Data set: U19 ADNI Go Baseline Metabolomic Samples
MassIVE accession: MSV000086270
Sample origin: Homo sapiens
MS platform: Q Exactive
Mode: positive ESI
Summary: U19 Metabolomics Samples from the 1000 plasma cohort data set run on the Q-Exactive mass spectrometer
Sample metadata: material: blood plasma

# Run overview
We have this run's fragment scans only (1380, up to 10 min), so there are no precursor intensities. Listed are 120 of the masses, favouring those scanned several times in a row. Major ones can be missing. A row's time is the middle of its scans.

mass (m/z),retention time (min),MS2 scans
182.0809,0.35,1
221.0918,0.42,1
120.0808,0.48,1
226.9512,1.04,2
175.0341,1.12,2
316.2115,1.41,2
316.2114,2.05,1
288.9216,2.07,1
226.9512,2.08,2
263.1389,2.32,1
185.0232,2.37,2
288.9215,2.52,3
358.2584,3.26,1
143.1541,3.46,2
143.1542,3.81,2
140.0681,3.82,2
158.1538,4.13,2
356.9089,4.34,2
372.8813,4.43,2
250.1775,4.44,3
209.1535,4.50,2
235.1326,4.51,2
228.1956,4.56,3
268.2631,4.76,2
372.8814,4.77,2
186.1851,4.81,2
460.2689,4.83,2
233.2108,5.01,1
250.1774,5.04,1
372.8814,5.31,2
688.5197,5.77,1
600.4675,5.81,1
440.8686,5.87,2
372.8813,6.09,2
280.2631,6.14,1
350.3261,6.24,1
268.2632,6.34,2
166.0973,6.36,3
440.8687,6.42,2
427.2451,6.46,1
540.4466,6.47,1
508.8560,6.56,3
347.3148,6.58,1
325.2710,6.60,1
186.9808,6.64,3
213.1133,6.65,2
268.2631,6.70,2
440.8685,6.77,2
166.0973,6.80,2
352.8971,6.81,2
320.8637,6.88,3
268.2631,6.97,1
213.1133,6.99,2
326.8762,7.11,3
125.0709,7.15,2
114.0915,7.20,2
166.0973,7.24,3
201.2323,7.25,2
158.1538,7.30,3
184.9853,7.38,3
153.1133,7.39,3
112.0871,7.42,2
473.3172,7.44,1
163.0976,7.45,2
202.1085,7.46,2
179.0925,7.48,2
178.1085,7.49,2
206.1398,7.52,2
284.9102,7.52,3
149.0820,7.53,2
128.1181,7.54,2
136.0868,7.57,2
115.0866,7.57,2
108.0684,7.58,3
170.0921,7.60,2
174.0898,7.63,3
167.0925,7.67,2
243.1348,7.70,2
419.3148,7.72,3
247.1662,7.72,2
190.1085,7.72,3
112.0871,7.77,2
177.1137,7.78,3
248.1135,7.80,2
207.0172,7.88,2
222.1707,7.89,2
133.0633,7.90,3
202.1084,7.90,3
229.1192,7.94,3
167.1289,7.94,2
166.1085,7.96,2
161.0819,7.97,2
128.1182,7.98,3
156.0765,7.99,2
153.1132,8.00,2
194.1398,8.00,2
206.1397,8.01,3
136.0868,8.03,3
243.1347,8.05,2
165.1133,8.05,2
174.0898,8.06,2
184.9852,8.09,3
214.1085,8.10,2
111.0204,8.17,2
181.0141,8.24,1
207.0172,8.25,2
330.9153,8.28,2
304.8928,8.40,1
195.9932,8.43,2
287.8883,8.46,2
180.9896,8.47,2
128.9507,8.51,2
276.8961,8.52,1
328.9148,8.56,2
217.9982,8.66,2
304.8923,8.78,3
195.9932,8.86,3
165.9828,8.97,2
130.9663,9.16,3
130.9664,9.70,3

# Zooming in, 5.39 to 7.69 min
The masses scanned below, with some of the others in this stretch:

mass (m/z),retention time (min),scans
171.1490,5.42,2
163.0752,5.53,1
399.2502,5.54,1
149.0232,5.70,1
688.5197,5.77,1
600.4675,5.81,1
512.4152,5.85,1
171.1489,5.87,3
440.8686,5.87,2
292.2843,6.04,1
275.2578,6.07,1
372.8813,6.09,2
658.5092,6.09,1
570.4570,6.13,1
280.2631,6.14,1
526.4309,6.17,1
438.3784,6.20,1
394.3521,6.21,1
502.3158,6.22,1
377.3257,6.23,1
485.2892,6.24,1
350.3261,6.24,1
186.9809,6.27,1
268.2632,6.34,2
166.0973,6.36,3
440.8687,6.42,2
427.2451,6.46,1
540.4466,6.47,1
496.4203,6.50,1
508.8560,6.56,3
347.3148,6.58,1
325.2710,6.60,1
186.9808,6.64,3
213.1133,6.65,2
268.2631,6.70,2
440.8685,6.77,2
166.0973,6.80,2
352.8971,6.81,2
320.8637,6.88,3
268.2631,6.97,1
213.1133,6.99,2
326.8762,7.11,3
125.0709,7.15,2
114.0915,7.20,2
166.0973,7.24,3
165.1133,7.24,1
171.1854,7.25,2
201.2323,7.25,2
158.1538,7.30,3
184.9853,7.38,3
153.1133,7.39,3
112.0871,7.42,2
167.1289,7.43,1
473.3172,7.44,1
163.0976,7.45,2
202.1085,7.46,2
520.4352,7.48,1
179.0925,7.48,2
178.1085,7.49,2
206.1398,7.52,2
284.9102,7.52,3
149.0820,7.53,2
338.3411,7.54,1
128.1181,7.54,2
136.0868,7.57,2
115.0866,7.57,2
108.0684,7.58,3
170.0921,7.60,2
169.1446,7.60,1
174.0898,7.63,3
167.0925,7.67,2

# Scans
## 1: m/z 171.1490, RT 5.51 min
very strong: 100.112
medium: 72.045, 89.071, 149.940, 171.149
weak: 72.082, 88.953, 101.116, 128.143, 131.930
Likely formula C9H18N2O ([M+H]+, ion C9H19N2O+). (p = 0.90).
Assigned peaks: 72.045 = C3H6NO+; 72.082 = C4H10N+; 89.071 = C3H9N2O+; 100.112 = C6H14N+; 128.143 = C8H18N+; 171.149 = C9H19N2O+ (precursor)
Candidates for C9H18N2O [M+H]+, with the chance of each: 2-amino-N-cyclohexylpropanamide, CC(N)C(=O)NC1CCCCC1 (21%); other (79%)

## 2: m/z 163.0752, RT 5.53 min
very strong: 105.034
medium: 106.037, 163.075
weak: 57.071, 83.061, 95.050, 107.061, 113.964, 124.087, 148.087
The ion is C10H11O2+. May be an in-source fragment. (p = 0.99).
Assigned peaks: 105.034 = C7H5O+; 163.075 = C10H11O2+ (precursor)

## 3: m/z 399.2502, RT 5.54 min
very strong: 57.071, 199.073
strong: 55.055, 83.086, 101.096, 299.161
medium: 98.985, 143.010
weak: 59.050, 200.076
Best structure, with high confidence: Tri(butoxyethyl)phosphate, CCCCOCCOP(=O)(OCCOCCCC)OCCOCCCC (C18H39O7P, [M+H]+). (p = 0.97). Class: Organic phosphoric acids and derivatives.
Assigned peaks: 55.055 = C4H7+; 57.071 = C4H9+ from *CCCC; 59.050 = C3H7O+; 83.086 = C6H11+; 98.985 = H4O4P+; 101.096 = C6H13O+ from *CCOCCCC; 143.010 = C2H8O5P+; 199.073 = C6H16O5P+; 299.161 = C12H28O6P+ from *OP(=O)(OCCOCCCC)OCCOCCCC
Candidates for C18H39O7P [M+H]+, with the chance of each: Tri(butoxyethyl)phosphate, CCCCOCCOP(=O)(OCCOCCCC)OCCOCCCC (97%); other (3%)

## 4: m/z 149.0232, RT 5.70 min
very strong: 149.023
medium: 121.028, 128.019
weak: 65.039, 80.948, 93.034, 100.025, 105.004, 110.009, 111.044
The ion is C8H5O3+. (p = 1.00).
Assigned peaks: 65.039 = C5H5+; 93.034 = C6H5O+; 121.028 = C7H5O2+; 149.023 = C8H5O3+ (precursor)

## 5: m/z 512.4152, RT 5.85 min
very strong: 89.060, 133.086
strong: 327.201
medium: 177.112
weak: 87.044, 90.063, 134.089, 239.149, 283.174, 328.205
Likely formula C26H54O8 ([M+NH4]+, ion C26H58NO8+). (p = 0.96). Class: Organooxygen compounds.
Assigned peaks: 89.060 = C4H9O2+; 133.086 = C6H13O3+; 177.112 = C8H17O4+; 327.201 = C14H31O8+

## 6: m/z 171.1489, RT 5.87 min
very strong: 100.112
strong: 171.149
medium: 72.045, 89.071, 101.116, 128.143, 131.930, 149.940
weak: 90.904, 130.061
Likely formula C9H18N2O ([M+H]+, ion C9H19N2O+). (p = 0.90).
Assigned peaks: 72.045 = C3H6NO+; 89.071 = C3H9N2O+; 100.112 = C6H14N+; 128.143 = C8H18N+; 171.149 = C9H19N2O+ (precursor)
Candidates for C9H18N2O [M+H]+, with the chance of each: 2-amino-N-cyclohexylpropanamide, CC(N)C(=O)NC1CCCCC1 (21%); other (79%)

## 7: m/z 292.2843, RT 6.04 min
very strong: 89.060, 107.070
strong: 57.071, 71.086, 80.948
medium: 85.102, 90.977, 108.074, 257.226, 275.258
Tentatively 2-(2-dodecoxyethoxy)ethanol, CCCCCCCCCCCCOCCOCCO or a related isomer (C16H34O3, [M+NH4]+). (p = 0.58). Class: Organooxygen compounds.
Assigned peaks: 57.071 = C4H9+; 71.086 = C5H11+; 85.102 = C6H13+; 107.070 = C4H11O3+; 275.258 = C16H35O3+

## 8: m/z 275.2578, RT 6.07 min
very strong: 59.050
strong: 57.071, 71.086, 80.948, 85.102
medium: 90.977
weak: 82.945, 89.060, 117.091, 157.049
Comes out with scan 7, and together they fit one molecule, C16H34O3, as [M+NH4]+ there and [M+H]+ here. The ion is then C16H35O3+.
Assigned peaks: 57.071 = C4H9+; 59.050 = C3H7O+; 71.086 = C5H11+; 85.102 = C6H13+; 117.091 = C6H13O2+
Candidates for C16H34O3 [M+H]+, with the chance of each: 1-(1-decoxypropan-2-yloxy)propan-2-ol, CCCCCCCCCCOCC(C)OCC(C)O (36%); 2-(2-dodecoxyethoxy)ethanol, CCCCCCCCCCCCOCCOCCO (8%); 2-(2-decoxypropoxy)propan-1-ol, CCCCCCCCCCOC(C)COC(C)CO (4%); other (52%)

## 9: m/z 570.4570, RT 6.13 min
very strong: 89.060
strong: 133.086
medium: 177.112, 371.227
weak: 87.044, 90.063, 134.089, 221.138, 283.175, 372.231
Likely formula C29H60O9 ([M+NH4]+, ion C29H64NO9+). (p = 0.96). Class: Organooxygen compounds.
Assigned peaks: 87.044 = C4H7O2+; 89.060 = C4H9O2+; 133.086 = C6H13O3+; 177.112 = C8H17O4+; 371.227 = C16H35O9+
Candidates for C29H60O9 [M+NH4]+, with the chance of each: CCCCCCCCCCCC(C)OCCOCCOCCOCCOCCOCCOCCOCCO (26%); CCCCCCCCCCCCCOCCOCCOCCOCCOCCOCCOCCOCCO (14%); CCCCCCCCCCC(CC)OCCOCCOCCOCCOCCOCCOCCOCCO (in silico) (4%); CCCCCCC(CCCCCC)OCCOCCOCCOCCOCCOCCOCCOCCO (in silico) (3%); other (53%)

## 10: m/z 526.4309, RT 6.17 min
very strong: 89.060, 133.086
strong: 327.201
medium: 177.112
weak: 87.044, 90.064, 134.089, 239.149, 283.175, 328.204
Likely formula C27H56O8 ([M+NH4]+, ion C27H60NO8+). (p = 0.99). Class: Organooxygen compounds.
Assigned peaks: 327.201 = C14H31O8+
Candidates for C27H56O8 [M+NH4]+, with the chance of each: CCCCCCCCCCCCCOCCOCCOCCOCCOCCOCCOCCO (19%); CCCCCCCCCCCC(C)OCCOCCOCCOCCOCCOCCOCCO (in silico) (10%); other (71%)

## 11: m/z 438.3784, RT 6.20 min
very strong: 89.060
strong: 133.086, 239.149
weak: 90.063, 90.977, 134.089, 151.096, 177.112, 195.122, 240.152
Likely formula C23H48O6 ([M+NH4]+, ion C23H52NO6+). (p = 0.90). Class: Organooxygen compounds.
Assigned peaks: 151.096 = C6H15O4+; 195.122 = C8H19O5+; 239.149 = C10H23O6+
Candidates for C23H48O6 [M+NH4]+, with the chance of each: 2-[2-[2-[2-(2-tridecoxyethoxy)ethoxy]ethoxy]ethoxy]ethanol, CCCCCCCCCCCCCOCCOCCOCCOCCOCCO (13%); CCCCCCCCCCCC(C)OCCOCCOCCOCCOCCO (in silico) (8%); CCCCCCCC(CCCCC)OCCOCCOCCOCCOCCO (3%); other (76%)

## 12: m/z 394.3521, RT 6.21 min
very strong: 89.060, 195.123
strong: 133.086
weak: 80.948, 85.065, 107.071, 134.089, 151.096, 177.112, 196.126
Likely formula C21H44O5 ([M+NH4]+, ion C21H48NO5+). (p = 0.98). Class: Organooxygen compounds.
Assigned peaks: 107.071 = C4H11O3+; 151.096 = C6H15O4+; 195.123 = C8H19O5+
Candidates for C21H44O5 [M+NH4]+, with the chance of each: 2-[2-[2-(2-tridecoxyethoxy)ethoxy]ethoxy]ethanol, CCCCCCCCCCCCCOCCOCCOCCOCCO (13%); 2-[2-[2-(2-tridecan-7-yloxyethoxy)ethoxy]ethoxy]ethanol, CCCCCCC(CCCCCC)OCCOCCOCCOCCO (6%); CCCCCCCCCCCC(C)OCCOCCOCCOCCO (in silico) (4%); other (77%)

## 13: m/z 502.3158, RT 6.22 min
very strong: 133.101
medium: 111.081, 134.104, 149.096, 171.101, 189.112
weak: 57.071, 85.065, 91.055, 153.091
C29H40O6, [M+NH4]+: CCCc1ccc(C2OC(C(O)CO)C3OC(c4ccc(CCC)cc4)OC(CCC)C3O2)cc1 or an isomer (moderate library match). Class: Benzene and substituted derivatives.
Assigned peaks: 85.065 = C5H9O+; 91.055 = C7H7+; 133.101 = C10H13+; 149.096 = C10H13O+; 153.091 = C9H13O2+; 171.101 = C9H15O3+; 189.112 = C9H17O4+

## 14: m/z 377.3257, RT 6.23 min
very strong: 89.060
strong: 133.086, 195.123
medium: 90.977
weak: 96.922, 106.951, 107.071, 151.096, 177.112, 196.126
Appears at about the same time as scan 12, and together they fit one molecule, C21H44O5, as [M+NH4]+ there and [M+H]+ here. So this ion is probably C21H45O5+.
Assigned peaks: 107.071 = C4H11O3+; 151.096 = C6H15O4+; 195.123 = C8H19O5+
Candidates for C21H44O5 [M+H]+, with the chance of each: 2-[2-[2-(2-tridecoxyethoxy)ethoxy]ethoxy]ethanol, CCCCCCCCCCCCCOCCOCCOCCOCCO (46%); 2-[2-[2-[2-(11-methyldodecoxy)ethoxy]ethoxy]ethoxy]ethanol, CC(C)CCCCCCCCCCOCCOCCOCCOCCO (3%); other (51%)

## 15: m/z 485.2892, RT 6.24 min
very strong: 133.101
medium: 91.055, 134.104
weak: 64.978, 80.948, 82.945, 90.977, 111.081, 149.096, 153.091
Elutes with scan 13, and together they fit one molecule, C29H40O6, as [M+NH4]+ there and [M+H]+ here. [M+H]+ of C29H40O6, probably CCCc1ccc(C2OC(C(O)CO)C3OC(c4ccc(CCC)cc4)OC(CCC)C3O2)cc1. (p = 0.72). Class: Benzene and substituted derivatives.
Assigned peaks: 91.055 = C7H7+ benzyl/tropylium; 133.101 = C10H13+; 149.096 = C10H13O+
Candidates for C29H40O6 [M+H]+, with the chance of each: CCCc1ccc(C2OC(C(O)CO)C3OC(c4ccc(CCC)cc4)OC(CCC)C3O2)cc1 (72%); other (28%)

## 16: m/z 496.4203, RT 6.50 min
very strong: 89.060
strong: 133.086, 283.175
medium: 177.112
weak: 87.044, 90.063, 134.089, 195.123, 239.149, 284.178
Likely formula C26H54O7 ([M+NH4]+, ion C26H58NO7+). (p = 0.92). Class: Organooxygen compounds.
Assigned peaks: 195.123 = C8H19O5+; 239.149 = C10H23O6+; 283.175 = C12H27O7+

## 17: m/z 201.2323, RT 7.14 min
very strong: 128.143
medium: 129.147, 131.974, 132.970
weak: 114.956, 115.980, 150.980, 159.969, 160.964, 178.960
Likely formula C12H28N2 ([M+H]+, ion C12H29N2+). (p = 0.93). Class: Organonitrogen compounds.
Assigned peaks: 128.143 = C8H18N+
Candidates for C12H28N2 [M+H]+, with the chance of each: N,N,N',N'-tetraethylbutane-1,4-diamine, CCN(CC)CCCCN(CC)CC (34%); other (66%)

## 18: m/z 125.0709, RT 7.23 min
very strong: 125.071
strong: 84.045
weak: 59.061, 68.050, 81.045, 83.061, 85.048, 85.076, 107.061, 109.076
The ion is C6H9N2O+. (p = 1.00).
Assigned peaks: 59.061 = C2H7N2+; 68.050 = C4H6N+; 83.061 = C4H7N2+; 84.045 = C4H6NO+; 107.061 = C6H7N2+; 125.071 = C6H9N2O+ (precursor)

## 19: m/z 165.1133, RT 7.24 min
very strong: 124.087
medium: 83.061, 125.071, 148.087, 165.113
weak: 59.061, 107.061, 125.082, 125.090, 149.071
The ion is C8H13N4+. (p = 1.00).
Assigned peaks: 59.061 = C2H7N2+; 83.061 = C4H7N2+; 107.061 = C6H7N2+; 124.087 = C6H10N3+; 125.082 = C5H9N4+; 148.087 = C8H10N3+; 165.113 = C8H13N4+ (precursor)

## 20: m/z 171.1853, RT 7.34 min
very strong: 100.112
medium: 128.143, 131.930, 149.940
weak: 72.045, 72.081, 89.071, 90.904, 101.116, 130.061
Likely formula C10H22N2 ([M+H]+, ion C10H23N2+). (p = 0.90).
Assigned peaks: 72.081 = C4H10N+; 100.112 = C6H14N+; 128.143 = C8H18N+

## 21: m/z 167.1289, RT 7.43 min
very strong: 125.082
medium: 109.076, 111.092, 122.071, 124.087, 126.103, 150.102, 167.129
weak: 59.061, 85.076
Likely formula C8H14N4 ([M+H]+, ion C8H15N4+). (p = 0.86).
Assigned peaks: 59.061 = C2H7N2+; 85.076 = C4H9N2+; 109.076 = C6H9N2+; 111.092 = C6H11N2+; 122.071 = C6H8N3+; 124.087 = C6H10N3+; 125.082 = C5H9N4+; 126.103 = C6H12N3+; 150.102 = C8H12N3+; 167.129 = C8H15N4+ (precursor)

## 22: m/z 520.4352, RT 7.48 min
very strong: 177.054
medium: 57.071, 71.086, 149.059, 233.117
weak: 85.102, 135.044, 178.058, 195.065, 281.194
Likely formula C32H54O4 ([M+NH4]+, ion C32H58NO4+). (p = 0.97).
Assigned peaks: 57.071 = C4H9+; 71.086 = C5H11+; 85.102 = C6H13+; 135.044 = C8H7O2+; 149.059 = C9H9O2+; 177.054 = C10H9O3+; 195.065 = C10H11O4+; 233.117 = C14H17O3+

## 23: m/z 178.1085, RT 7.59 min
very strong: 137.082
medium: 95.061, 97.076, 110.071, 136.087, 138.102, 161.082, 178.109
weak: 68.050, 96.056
The ion is C8H12N5+. (p = 1.00).
Assigned peaks: 68.050 = C4H6N+; 95.061 = C5H7N2+; 96.056 = C4H6N3+; 97.076 = C5H9N2+; 110.071 = C5H8N3+; 136.087 = C7H10N3+; 137.082 = C6H9N4+; 138.102 = C7H12N3+; 161.082 = C8H9N4+; 178.109 = C8H12N5+ (precursor)

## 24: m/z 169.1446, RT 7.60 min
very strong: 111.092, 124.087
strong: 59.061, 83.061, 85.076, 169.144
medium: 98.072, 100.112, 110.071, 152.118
The ion is C8H17N4+. (p = 0.99).
Assigned peaks: 59.061 = C2H7N2+; 83.061 = C4H7N2+; 85.076 = C4H9N2+; 98.072 = C4H8N3+; 100.112 = C6H14N+; 110.071 = C5H8N3+; 111.092 = C6H11N2+; 124.087 = C6H10N3+; 152.118 = C8H14N3+; 169.144 = C8H17N4+ (precursor)

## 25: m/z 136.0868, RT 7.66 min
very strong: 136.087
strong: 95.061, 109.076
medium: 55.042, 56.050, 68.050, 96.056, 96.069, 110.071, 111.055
The ion is C7H10N3+. (p = 0.94).
Assigned peaks: 56.050 = C3H6N+; 68.050 = C4H6N+; 95.061 = C5H7N2+; 96.056 = C4H6N3+; 109.076 = C6H9N2+; 110.071 = C5H8N3+; 136.087 = C7H10N3+ (precursor)

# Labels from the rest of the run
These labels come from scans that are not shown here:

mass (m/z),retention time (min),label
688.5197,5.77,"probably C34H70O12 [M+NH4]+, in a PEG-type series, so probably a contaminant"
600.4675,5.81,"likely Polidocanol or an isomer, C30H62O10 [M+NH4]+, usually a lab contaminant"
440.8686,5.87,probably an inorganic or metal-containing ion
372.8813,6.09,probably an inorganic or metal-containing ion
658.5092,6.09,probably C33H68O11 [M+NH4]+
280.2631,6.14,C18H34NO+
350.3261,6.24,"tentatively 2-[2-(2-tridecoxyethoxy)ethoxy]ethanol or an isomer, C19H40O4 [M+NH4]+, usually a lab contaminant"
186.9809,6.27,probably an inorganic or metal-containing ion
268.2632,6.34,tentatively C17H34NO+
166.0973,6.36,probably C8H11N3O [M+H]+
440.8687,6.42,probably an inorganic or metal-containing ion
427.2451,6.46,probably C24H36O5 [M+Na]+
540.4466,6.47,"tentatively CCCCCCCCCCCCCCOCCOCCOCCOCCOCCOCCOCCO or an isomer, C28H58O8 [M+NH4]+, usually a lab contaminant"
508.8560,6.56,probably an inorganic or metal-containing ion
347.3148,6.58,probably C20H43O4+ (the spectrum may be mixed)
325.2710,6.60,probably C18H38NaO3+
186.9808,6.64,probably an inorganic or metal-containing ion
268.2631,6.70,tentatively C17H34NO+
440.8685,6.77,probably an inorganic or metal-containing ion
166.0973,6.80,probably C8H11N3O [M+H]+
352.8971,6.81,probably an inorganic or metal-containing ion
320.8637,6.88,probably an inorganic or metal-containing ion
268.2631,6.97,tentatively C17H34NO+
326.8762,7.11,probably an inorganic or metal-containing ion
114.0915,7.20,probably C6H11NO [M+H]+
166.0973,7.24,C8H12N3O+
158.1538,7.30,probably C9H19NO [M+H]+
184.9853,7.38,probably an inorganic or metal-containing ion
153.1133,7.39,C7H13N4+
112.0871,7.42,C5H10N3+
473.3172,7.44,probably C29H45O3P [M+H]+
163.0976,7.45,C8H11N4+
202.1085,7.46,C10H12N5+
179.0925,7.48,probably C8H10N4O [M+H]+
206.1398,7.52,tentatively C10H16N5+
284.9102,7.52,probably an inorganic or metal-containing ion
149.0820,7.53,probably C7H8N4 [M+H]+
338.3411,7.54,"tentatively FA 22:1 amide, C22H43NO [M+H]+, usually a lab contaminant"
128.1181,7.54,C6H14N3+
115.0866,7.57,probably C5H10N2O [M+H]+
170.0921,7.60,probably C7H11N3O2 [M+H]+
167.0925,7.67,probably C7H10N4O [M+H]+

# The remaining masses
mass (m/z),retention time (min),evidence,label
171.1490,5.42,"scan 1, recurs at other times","probably C9H18N2O [M+H]+ (perhaps background, or a peak's tail)"
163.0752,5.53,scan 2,C10H11O2+
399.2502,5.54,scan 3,"Tri(butoxyethyl)phosphate, C18H39O7P [M+H]+, usually a lab contaminant"
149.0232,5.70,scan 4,C8H5O3+
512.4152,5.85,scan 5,"probably C26H54O8 [M+NH4]+, in a PEG-type series, so probably a contaminant"
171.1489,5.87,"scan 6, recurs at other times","probably C9H18N2O [M+H]+ (perhaps background, or a peak's tail)"
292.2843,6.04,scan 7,"tentatively 2-(2-dodecoxyethoxy)ethanol or an isomer, C16H34O3 [M+NH4]+, usually a lab contaminant"
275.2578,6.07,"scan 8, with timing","probably [M+H]+ of the molecule that gives 292.2843 (tentatively 2-(2-dodecoxyethoxy)ethanol or an isomer), usually a lab contaminant"
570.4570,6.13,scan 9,"probably C29H60O9 [M+NH4]+, in a PEG-type series, so probably a contaminant"
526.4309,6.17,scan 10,"probably C27H56O8 [M+NH4]+, in a PEG-type series, so probably a contaminant"
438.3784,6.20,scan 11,"probably C23H48O6 [M+NH4]+, in a PEG-type series, so probably a contaminant"
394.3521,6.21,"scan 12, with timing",probably [M+NH4]+ of the molecule that gives 377.3257 (C21H44O5)
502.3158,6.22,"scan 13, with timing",probably [M+NH4]+ of the molecule that gives 485.2892 (C29H40O6)
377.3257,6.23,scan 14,probably C21H44O5 [M+H]+
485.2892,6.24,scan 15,"likely CCCc1ccc(C2OC(C(O)CO)C3OC(c4ccc(CCC)cc4)OC(CCC)C3O2)cc1, C29H40O6 [M+H]+"
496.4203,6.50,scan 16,"probably C26H54O7 [M+NH4]+, in a PEG-type series, so probably a contaminant"
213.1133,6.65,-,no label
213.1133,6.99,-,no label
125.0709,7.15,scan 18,C6H9N2O+
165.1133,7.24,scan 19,C8H13N4+
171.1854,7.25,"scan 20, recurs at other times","probably C10H22N2 [M+H]+ (perhaps background, or a peak's tail)"
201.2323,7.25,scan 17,probably C12H28N2 [M+H]+
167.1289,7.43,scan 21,probably C8H14N4 [M+H]+
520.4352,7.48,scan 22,probably C32H54O4 [M+NH4]+
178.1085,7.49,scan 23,C8H12N5+
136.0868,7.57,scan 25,C7H10N3+
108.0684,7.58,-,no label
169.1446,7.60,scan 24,C8H17N4+
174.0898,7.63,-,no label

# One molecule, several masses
- At 6.04 min, 2 masses probably come from one molecule, tentatively 2-(2-dodecoxyethoxy)ethanol or an isomer (C16H34O3), usually a lab contaminant: 292.2843 [M+NH4]+ and 275.2578 [M+H]+.
- At 6.23 min, 2 masses probably come from one molecule, C21H44O5: 377.3257 [M+H]+ and 394.3521 [M+NH4]+.
- At 6.24 min, 2 masses probably come from one molecule, likely CCCc1ccc(C2OC(C(O)CO)C3OC(c4ccc(CCC)cc4)OC(CCC)C3O2)cc1 (C29H40O6): 485.2892 [M+H]+ and 502.3158 [M+NH4]+.